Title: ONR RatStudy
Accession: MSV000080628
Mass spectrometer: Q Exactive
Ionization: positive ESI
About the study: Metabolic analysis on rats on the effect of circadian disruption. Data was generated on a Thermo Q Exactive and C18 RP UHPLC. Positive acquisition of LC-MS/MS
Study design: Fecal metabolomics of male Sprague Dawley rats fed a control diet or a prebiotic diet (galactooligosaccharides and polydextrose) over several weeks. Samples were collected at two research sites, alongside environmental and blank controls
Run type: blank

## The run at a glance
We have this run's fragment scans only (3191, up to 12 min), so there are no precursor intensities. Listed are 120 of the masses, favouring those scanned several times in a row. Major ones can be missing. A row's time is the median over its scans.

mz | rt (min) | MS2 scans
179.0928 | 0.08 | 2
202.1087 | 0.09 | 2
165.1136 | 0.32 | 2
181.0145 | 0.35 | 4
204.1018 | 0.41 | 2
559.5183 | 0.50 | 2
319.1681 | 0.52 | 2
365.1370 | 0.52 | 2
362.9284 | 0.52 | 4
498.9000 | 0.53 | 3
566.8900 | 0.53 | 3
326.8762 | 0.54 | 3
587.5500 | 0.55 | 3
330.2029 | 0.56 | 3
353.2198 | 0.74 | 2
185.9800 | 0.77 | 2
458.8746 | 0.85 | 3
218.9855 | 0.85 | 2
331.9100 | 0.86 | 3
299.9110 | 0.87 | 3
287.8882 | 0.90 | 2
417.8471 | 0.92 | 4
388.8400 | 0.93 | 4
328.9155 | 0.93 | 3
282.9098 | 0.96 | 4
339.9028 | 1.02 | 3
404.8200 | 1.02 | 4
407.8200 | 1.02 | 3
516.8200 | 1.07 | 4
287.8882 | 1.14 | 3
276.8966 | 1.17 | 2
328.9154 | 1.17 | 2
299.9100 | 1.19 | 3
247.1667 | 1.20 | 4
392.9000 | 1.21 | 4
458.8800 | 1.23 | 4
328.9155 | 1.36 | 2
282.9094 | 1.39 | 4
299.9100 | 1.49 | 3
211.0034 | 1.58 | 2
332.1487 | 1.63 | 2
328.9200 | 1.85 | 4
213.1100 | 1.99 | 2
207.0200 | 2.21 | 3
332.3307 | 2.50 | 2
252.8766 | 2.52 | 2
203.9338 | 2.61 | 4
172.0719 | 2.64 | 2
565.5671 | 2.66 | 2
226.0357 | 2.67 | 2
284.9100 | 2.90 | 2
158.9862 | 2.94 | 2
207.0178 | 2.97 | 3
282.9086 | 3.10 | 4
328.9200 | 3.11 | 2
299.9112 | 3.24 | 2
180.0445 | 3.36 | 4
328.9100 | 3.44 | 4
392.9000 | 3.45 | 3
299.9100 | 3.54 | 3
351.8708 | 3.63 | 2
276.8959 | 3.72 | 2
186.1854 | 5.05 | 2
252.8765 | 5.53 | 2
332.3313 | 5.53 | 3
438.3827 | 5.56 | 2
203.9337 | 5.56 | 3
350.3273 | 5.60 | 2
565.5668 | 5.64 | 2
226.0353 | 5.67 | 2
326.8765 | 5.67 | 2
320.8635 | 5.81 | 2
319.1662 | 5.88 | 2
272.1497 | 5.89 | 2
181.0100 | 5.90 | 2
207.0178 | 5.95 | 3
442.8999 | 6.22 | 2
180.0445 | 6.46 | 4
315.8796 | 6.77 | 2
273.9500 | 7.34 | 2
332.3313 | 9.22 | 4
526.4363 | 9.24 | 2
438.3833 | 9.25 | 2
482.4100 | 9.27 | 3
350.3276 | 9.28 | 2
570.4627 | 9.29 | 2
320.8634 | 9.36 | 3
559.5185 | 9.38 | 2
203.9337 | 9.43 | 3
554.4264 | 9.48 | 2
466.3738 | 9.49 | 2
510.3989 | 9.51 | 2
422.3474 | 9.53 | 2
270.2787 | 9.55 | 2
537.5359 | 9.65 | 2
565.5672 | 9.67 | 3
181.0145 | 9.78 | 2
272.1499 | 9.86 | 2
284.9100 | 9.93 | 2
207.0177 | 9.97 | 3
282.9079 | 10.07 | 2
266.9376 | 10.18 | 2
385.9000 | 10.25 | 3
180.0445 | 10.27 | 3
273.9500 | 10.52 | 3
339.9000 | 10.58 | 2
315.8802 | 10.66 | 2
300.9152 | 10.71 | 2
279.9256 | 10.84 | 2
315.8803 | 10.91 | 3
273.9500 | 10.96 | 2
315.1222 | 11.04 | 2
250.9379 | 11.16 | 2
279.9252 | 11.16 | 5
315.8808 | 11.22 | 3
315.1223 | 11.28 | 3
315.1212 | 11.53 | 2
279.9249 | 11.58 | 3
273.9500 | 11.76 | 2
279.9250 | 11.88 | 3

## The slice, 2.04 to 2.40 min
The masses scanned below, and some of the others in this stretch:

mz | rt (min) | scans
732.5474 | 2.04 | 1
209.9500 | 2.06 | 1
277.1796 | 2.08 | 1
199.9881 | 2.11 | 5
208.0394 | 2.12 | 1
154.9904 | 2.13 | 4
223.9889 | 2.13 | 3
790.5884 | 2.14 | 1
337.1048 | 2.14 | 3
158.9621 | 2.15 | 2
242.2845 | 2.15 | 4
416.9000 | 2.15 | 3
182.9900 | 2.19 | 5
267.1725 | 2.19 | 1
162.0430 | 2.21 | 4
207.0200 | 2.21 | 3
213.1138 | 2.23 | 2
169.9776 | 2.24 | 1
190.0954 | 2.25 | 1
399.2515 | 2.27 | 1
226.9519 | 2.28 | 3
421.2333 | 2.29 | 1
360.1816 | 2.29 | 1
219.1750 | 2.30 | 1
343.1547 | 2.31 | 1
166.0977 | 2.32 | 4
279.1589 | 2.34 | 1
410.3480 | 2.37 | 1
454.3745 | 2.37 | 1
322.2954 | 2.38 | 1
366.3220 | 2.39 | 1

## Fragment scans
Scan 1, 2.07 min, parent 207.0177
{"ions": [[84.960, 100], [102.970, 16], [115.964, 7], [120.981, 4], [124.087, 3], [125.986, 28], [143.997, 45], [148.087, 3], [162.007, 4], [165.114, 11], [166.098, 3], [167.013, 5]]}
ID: Reads as inorganic or metal-containing ion.

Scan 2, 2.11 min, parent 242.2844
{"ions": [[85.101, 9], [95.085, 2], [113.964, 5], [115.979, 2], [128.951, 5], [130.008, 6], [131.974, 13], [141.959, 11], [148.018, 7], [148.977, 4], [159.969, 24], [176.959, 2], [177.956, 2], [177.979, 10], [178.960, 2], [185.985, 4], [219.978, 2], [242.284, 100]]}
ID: Tentative composition C16H36N+.

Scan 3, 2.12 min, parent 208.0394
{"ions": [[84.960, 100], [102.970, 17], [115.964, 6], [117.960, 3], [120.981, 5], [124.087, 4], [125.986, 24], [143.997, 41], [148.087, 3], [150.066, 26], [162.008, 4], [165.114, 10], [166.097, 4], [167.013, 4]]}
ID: Likely calcium adduct ion: CaC7H10N3O2+.

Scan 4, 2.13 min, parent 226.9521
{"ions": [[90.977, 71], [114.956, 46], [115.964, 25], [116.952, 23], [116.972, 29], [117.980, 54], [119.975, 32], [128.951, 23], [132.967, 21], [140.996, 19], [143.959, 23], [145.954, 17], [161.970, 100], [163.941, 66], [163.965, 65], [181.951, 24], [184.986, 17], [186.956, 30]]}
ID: Reads as salt cluster ion.

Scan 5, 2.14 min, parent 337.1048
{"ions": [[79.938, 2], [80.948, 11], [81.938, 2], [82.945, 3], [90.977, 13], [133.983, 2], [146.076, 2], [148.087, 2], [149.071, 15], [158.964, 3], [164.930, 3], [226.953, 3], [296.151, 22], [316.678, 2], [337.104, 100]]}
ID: Tentative composition C18H18NaO5+. This scan alone may not settle the call.

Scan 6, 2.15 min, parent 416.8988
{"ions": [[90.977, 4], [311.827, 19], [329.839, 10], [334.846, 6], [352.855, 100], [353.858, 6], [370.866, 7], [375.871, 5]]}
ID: Reads as inorganic or metal-containing ion.

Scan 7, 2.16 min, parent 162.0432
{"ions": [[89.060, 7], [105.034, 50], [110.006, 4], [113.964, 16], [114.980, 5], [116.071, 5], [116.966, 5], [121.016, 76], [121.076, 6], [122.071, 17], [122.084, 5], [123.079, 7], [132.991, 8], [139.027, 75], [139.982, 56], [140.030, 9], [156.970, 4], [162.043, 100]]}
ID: Not annotated.

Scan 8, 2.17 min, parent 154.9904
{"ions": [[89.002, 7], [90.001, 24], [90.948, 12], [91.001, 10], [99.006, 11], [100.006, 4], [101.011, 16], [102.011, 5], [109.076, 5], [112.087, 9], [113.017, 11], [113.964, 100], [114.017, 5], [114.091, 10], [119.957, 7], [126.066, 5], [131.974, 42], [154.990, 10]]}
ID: Likely iron adduct ion: FeC4H7N2O+.

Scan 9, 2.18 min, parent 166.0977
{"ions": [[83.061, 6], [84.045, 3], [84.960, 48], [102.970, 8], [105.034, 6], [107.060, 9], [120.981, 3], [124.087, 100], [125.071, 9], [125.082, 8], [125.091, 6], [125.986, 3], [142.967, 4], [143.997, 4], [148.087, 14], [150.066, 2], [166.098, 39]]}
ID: Likely formula C8H11N3O ([M+H]+, ion C8H12N3O+).
Peaks:
166.098: precursor
148.087: C8H10N3+
125.071: C6H9N2O+
124.087: C6H10N3+
107.060: C6H7N2+
105.034: C7H5O+
83.061: C4H7N2+
Structure candidates for C8H11N3O [M+H]+, most likely first:
N-(2,4-diaminophenyl)acetamide, CC(=O)Nc1ccc(N)cc1N, p=8%
CC(=O)Nc1cnc(C)nc1C (in silico), p=5%
N-(2,5-dimethylpyrimidin-4-yl)acetamide, CC(=O)Nc1nc(C)ncc1C (in silico), p=3%
none of these, p=84%

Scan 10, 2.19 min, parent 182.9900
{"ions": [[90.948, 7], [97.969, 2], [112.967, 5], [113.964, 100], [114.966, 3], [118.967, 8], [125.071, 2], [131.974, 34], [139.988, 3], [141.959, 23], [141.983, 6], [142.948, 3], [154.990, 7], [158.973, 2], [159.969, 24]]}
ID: Reads as inorganic or metal-containing ion.

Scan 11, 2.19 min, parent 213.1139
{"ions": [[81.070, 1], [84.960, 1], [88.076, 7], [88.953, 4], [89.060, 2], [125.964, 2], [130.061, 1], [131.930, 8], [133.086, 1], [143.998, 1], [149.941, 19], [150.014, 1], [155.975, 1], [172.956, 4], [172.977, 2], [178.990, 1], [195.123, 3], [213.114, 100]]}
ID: Reads as inorganic or metal-containing ion. This scan alone may not settle the call.

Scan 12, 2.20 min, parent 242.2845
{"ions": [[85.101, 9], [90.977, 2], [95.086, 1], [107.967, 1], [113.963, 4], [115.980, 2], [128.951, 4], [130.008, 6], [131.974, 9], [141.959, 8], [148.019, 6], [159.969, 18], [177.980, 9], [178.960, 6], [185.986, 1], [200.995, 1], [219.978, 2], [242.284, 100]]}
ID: Tentative composition C16H36N+.

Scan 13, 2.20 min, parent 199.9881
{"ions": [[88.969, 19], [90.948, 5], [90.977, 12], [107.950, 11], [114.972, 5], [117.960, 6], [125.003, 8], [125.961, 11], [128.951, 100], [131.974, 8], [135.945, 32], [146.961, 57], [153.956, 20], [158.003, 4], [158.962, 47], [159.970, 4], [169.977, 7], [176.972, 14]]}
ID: Reads as inorganic or metal-containing ion.

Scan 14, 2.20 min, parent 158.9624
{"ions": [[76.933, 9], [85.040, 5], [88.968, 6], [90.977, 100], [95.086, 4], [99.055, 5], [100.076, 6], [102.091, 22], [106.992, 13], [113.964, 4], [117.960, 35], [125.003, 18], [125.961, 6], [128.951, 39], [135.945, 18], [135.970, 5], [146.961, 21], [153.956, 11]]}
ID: Reads as salt cluster ion.

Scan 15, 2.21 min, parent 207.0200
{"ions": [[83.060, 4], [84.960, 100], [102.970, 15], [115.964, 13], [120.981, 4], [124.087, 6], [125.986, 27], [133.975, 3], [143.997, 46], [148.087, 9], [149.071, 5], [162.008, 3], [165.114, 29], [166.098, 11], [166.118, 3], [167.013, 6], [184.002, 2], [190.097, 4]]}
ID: Likely calcium adduct ion: CaC8H9NO3+.

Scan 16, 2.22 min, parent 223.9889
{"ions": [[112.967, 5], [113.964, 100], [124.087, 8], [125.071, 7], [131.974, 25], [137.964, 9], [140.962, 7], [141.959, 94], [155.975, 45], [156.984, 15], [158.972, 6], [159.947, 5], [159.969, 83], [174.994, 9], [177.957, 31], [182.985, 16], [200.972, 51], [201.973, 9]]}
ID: Reads as inorganic or metal-containing ion.

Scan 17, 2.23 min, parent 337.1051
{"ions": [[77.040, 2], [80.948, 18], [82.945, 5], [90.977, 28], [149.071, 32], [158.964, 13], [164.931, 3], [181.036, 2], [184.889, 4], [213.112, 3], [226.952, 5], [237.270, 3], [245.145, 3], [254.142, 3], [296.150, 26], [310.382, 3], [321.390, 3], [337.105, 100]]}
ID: Tentative composition C18H18NaO5+. This scan alone may not settle the call.

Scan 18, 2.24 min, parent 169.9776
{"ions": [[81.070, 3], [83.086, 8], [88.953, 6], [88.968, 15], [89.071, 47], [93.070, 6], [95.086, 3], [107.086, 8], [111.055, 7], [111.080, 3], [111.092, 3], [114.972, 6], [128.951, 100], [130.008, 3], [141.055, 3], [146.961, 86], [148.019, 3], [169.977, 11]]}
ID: Reads as metal adduct ion.

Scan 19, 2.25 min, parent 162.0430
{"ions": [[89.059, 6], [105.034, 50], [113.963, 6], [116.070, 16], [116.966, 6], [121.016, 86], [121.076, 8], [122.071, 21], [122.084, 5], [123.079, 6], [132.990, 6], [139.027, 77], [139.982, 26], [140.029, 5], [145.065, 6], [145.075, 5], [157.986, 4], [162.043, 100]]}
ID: Unknown.

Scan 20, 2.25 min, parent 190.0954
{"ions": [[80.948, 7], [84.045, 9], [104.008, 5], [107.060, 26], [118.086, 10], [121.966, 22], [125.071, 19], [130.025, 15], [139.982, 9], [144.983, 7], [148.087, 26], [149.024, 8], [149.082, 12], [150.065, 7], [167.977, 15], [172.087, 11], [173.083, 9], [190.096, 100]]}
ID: Unknown.

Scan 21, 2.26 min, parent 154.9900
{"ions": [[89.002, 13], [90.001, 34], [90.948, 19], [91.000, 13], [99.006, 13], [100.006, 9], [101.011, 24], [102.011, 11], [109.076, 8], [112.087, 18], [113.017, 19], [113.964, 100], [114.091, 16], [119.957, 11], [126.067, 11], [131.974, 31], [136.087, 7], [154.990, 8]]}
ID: Likely iron adduct ion: FeC4H7N2O+.

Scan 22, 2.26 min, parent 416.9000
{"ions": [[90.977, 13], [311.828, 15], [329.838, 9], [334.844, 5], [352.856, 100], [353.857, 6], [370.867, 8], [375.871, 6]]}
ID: Reads as inorganic or metal-containing ion.

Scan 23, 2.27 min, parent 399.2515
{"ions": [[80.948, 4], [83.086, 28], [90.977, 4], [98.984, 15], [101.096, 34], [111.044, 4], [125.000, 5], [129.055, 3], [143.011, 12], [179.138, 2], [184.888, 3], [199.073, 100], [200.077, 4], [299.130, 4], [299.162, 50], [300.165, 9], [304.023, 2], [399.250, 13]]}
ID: Level 3: C18H39O7P | [M+H]+ | Tri(butoxyethyl)phosphate or isomer | CCCCOCCOP(=O)(OCCOCCCC)OCCOCCCC. Belongs to Organic acids and derivatives > Organic phosphoric acids and derivatives.
Peaks:
399.250: precursor
299.162: C12H28O6P+
199.073: C6H16O5P+
143.011: C2H8O5P+
125.000: C2H6O4P+
101.096: C6H13O+
98.984: H4O4P+
83.086: C6H11+

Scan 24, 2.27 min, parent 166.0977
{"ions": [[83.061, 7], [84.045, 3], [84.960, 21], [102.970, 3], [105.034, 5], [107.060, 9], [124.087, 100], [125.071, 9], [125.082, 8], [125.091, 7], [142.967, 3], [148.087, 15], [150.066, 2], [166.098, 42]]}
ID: Likely formula C8H11N3O ([M+H]+, ion C8H12N3O+).
Peaks:
166.098: precursor
148.087: C8H10N3+
125.071: C6H9N2O+
124.087: C6H10N3+
107.060: C6H7N2+
105.034: C7H5O+
83.061: C4H7N2+
Structure candidates for C8H11N3O [M+H]+, most likely first:
N-(2,4-diaminophenyl)acetamide, CC(=O)Nc1ccc(N)cc1N, p=8%
CC(=O)Nc1cnc(C)nc1C (in silico), p=5%
N-(2,5-dimethylpyrimidin-4-yl)acetamide, CC(=O)Nc1nc(C)ncc1C (in silico), p=3%
none of these, p=84%

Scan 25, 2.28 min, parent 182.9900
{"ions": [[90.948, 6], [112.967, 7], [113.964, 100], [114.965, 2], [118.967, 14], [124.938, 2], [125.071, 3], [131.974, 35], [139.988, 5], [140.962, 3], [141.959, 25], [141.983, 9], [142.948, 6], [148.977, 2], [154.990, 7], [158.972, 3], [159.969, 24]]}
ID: Reads as inorganic or metal-containing ion.

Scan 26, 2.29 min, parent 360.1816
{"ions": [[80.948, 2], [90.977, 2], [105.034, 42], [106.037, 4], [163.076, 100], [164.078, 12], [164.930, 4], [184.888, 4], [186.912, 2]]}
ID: [M+NH4]+ of C20H22O5; probably Di(propylene glycol) dibenzoate, CC(COCC(C)OC(=O)c1ccccc1)OC(=O)c1ccccc1 or a near isomer. Likely class: Benzene and substituted derivatives.
Peaks:
163.076: C10H11O2+
105.034: C7H5O+
Structure candidates for C20H22O5 [M+NH4]+, most likely first:
Di(propylene glycol) dibenzoate, CC(COCC(C)OC(=O)c1ccccc1)OC(=O)c1ccccc1, p=31%
2-(2-benzoyloxypropoxy)propyl benzoate, CC(COC(=O)c1ccccc1)OCC(C)OC(=O)c1ccccc1, p=14%
2-(1-benzoyloxypropan-2-yloxy)propyl benzoate, CC(COC(=O)c1ccccc1)OC(C)COC(=O)c1ccccc1, p=6%
3-(3-benzoyloxypropoxy)propyl benzoate, O=C(OCCCOCCCOC(=O)c1ccccc1)c1ccccc1, p=4%
none of these, p=45%

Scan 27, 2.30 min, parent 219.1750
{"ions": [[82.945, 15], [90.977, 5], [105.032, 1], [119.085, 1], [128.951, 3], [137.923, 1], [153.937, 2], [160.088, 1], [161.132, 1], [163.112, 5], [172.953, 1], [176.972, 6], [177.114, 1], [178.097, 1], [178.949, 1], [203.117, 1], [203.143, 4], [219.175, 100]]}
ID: Composition C15H23O+; not identified further.

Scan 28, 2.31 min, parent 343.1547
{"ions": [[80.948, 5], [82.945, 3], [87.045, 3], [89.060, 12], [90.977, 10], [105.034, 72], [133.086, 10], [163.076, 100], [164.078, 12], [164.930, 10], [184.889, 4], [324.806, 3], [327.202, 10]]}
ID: [M+H]+ of C20H22O5; probably Di(propylene glycol) dibenzoate, CC(COCC(C)OC(=O)c1ccccc1)OC(=O)c1ccccc1 or a near isomer. Likely class: Benzene and substituted derivatives.
Peaks:
163.076: C10H11O2+
105.034: C7H5O+
Structure candidates for C20H22O5 [M+H]+, most likely first:
Di(propylene glycol) dibenzoate, CC(COCC(C)OC(=O)c1ccccc1)OC(=O)c1ccccc1, p=29%
2-(2-benzoyloxypropoxy)propyl benzoate, CC(COC(=O)c1ccccc1)OCC(C)OC(=O)c1ccccc1, p=11%
3-(3-benzoyloxypropoxy)propyl benzoate, O=C(OCCCOCCCOC(=O)c1ccccc1)c1ccccc1, p=10%
2-(1-benzoyloxypropan-2-yloxy)propyl benzoate, CC(COC(=O)c1ccccc1)OC(C)COC(=O)c1ccccc1, p=9%
none of these, p=41%

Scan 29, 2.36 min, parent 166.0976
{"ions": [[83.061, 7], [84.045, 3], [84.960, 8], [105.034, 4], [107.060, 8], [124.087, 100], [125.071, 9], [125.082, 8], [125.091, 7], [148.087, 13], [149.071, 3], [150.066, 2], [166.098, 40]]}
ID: Composition C8H12N3O+; not identified further.
Peaks:
166.098: precursor
148.087: C8H10N3+
125.071: C6H9N2O+
124.087: C6H10N3+
107.060: C6H7N2+
83.061: C4H7N2+

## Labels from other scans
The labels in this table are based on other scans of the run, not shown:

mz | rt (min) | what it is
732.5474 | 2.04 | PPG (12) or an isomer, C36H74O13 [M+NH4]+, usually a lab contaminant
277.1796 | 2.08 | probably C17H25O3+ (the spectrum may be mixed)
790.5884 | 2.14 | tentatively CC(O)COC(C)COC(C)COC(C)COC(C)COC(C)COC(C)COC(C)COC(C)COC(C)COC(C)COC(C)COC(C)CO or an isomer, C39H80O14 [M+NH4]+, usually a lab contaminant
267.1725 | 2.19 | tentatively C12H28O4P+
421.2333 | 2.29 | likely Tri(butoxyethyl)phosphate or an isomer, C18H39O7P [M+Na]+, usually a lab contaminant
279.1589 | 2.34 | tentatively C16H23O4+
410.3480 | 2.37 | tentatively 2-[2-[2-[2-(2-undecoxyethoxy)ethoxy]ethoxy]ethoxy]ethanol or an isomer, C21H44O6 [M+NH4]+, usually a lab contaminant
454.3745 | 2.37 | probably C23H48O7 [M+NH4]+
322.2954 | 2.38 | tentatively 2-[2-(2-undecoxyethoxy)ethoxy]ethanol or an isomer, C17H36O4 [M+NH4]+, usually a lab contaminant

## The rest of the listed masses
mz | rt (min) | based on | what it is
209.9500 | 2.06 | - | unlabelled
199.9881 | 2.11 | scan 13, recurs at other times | probably an inorganic or metal-containing ion (perhaps background, or a peak's tail)
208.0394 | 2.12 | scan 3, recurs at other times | probably a calcium adduct ion (perhaps background, or a peak's tail)
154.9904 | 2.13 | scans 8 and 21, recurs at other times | probably an iron adduct ion (perhaps background, or a peak's tail)
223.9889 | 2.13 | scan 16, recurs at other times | probably an inorganic or metal-containing ion (perhaps background, or a peak's tail)
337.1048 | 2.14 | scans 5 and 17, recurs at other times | tentatively C18H18NaO5+ (perhaps background, or a peak's tail)
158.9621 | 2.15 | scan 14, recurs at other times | probably a salt cluster ion (perhaps background, or a peak's tail)
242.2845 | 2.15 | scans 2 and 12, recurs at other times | tentatively C16H36N+ (perhaps background, or a peak's tail)
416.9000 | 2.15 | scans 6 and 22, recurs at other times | probably an inorganic or metal-containing ion (perhaps background, or a peak's tail)
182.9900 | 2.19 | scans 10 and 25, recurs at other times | probably an inorganic or metal-containing ion (perhaps background, or a peak's tail)
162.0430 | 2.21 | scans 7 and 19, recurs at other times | unlabelled (perhaps background, or a peak's tail)
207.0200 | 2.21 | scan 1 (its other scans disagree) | probably an inorganic or metal-containing ion
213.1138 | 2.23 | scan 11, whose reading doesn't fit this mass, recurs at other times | unlabelled (perhaps background, or a peak's tail)
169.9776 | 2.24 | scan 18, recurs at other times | probably a metal adduct ion (perhaps background, or a peak's tail)
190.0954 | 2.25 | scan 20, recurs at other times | unlabelled (perhaps background, or a peak's tail)
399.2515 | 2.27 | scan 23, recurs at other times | tentatively Tri(butoxyethyl)phosphate or an isomer, C18H39O7P [M+H]+, usually a lab contaminant (perhaps background, or a peak's tail)
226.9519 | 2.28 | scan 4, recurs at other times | probably a salt cluster ion (perhaps background, or a peak's tail)
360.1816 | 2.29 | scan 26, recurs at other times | likely Di(propylene glycol) dibenzoate or an isomer, C20H22O5 [M+NH4]+, usually a lab contaminant (perhaps background, or a peak's tail)
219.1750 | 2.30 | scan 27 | probably C15H23O+
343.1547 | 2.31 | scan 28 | likely Di(propylene glycol) dibenzoate or an isomer, C20H22O5 [M+H]+, usually a lab contaminant
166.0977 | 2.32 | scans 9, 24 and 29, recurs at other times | probably C8H11N3O [M+H]+ (perhaps background, or a peak's tail)
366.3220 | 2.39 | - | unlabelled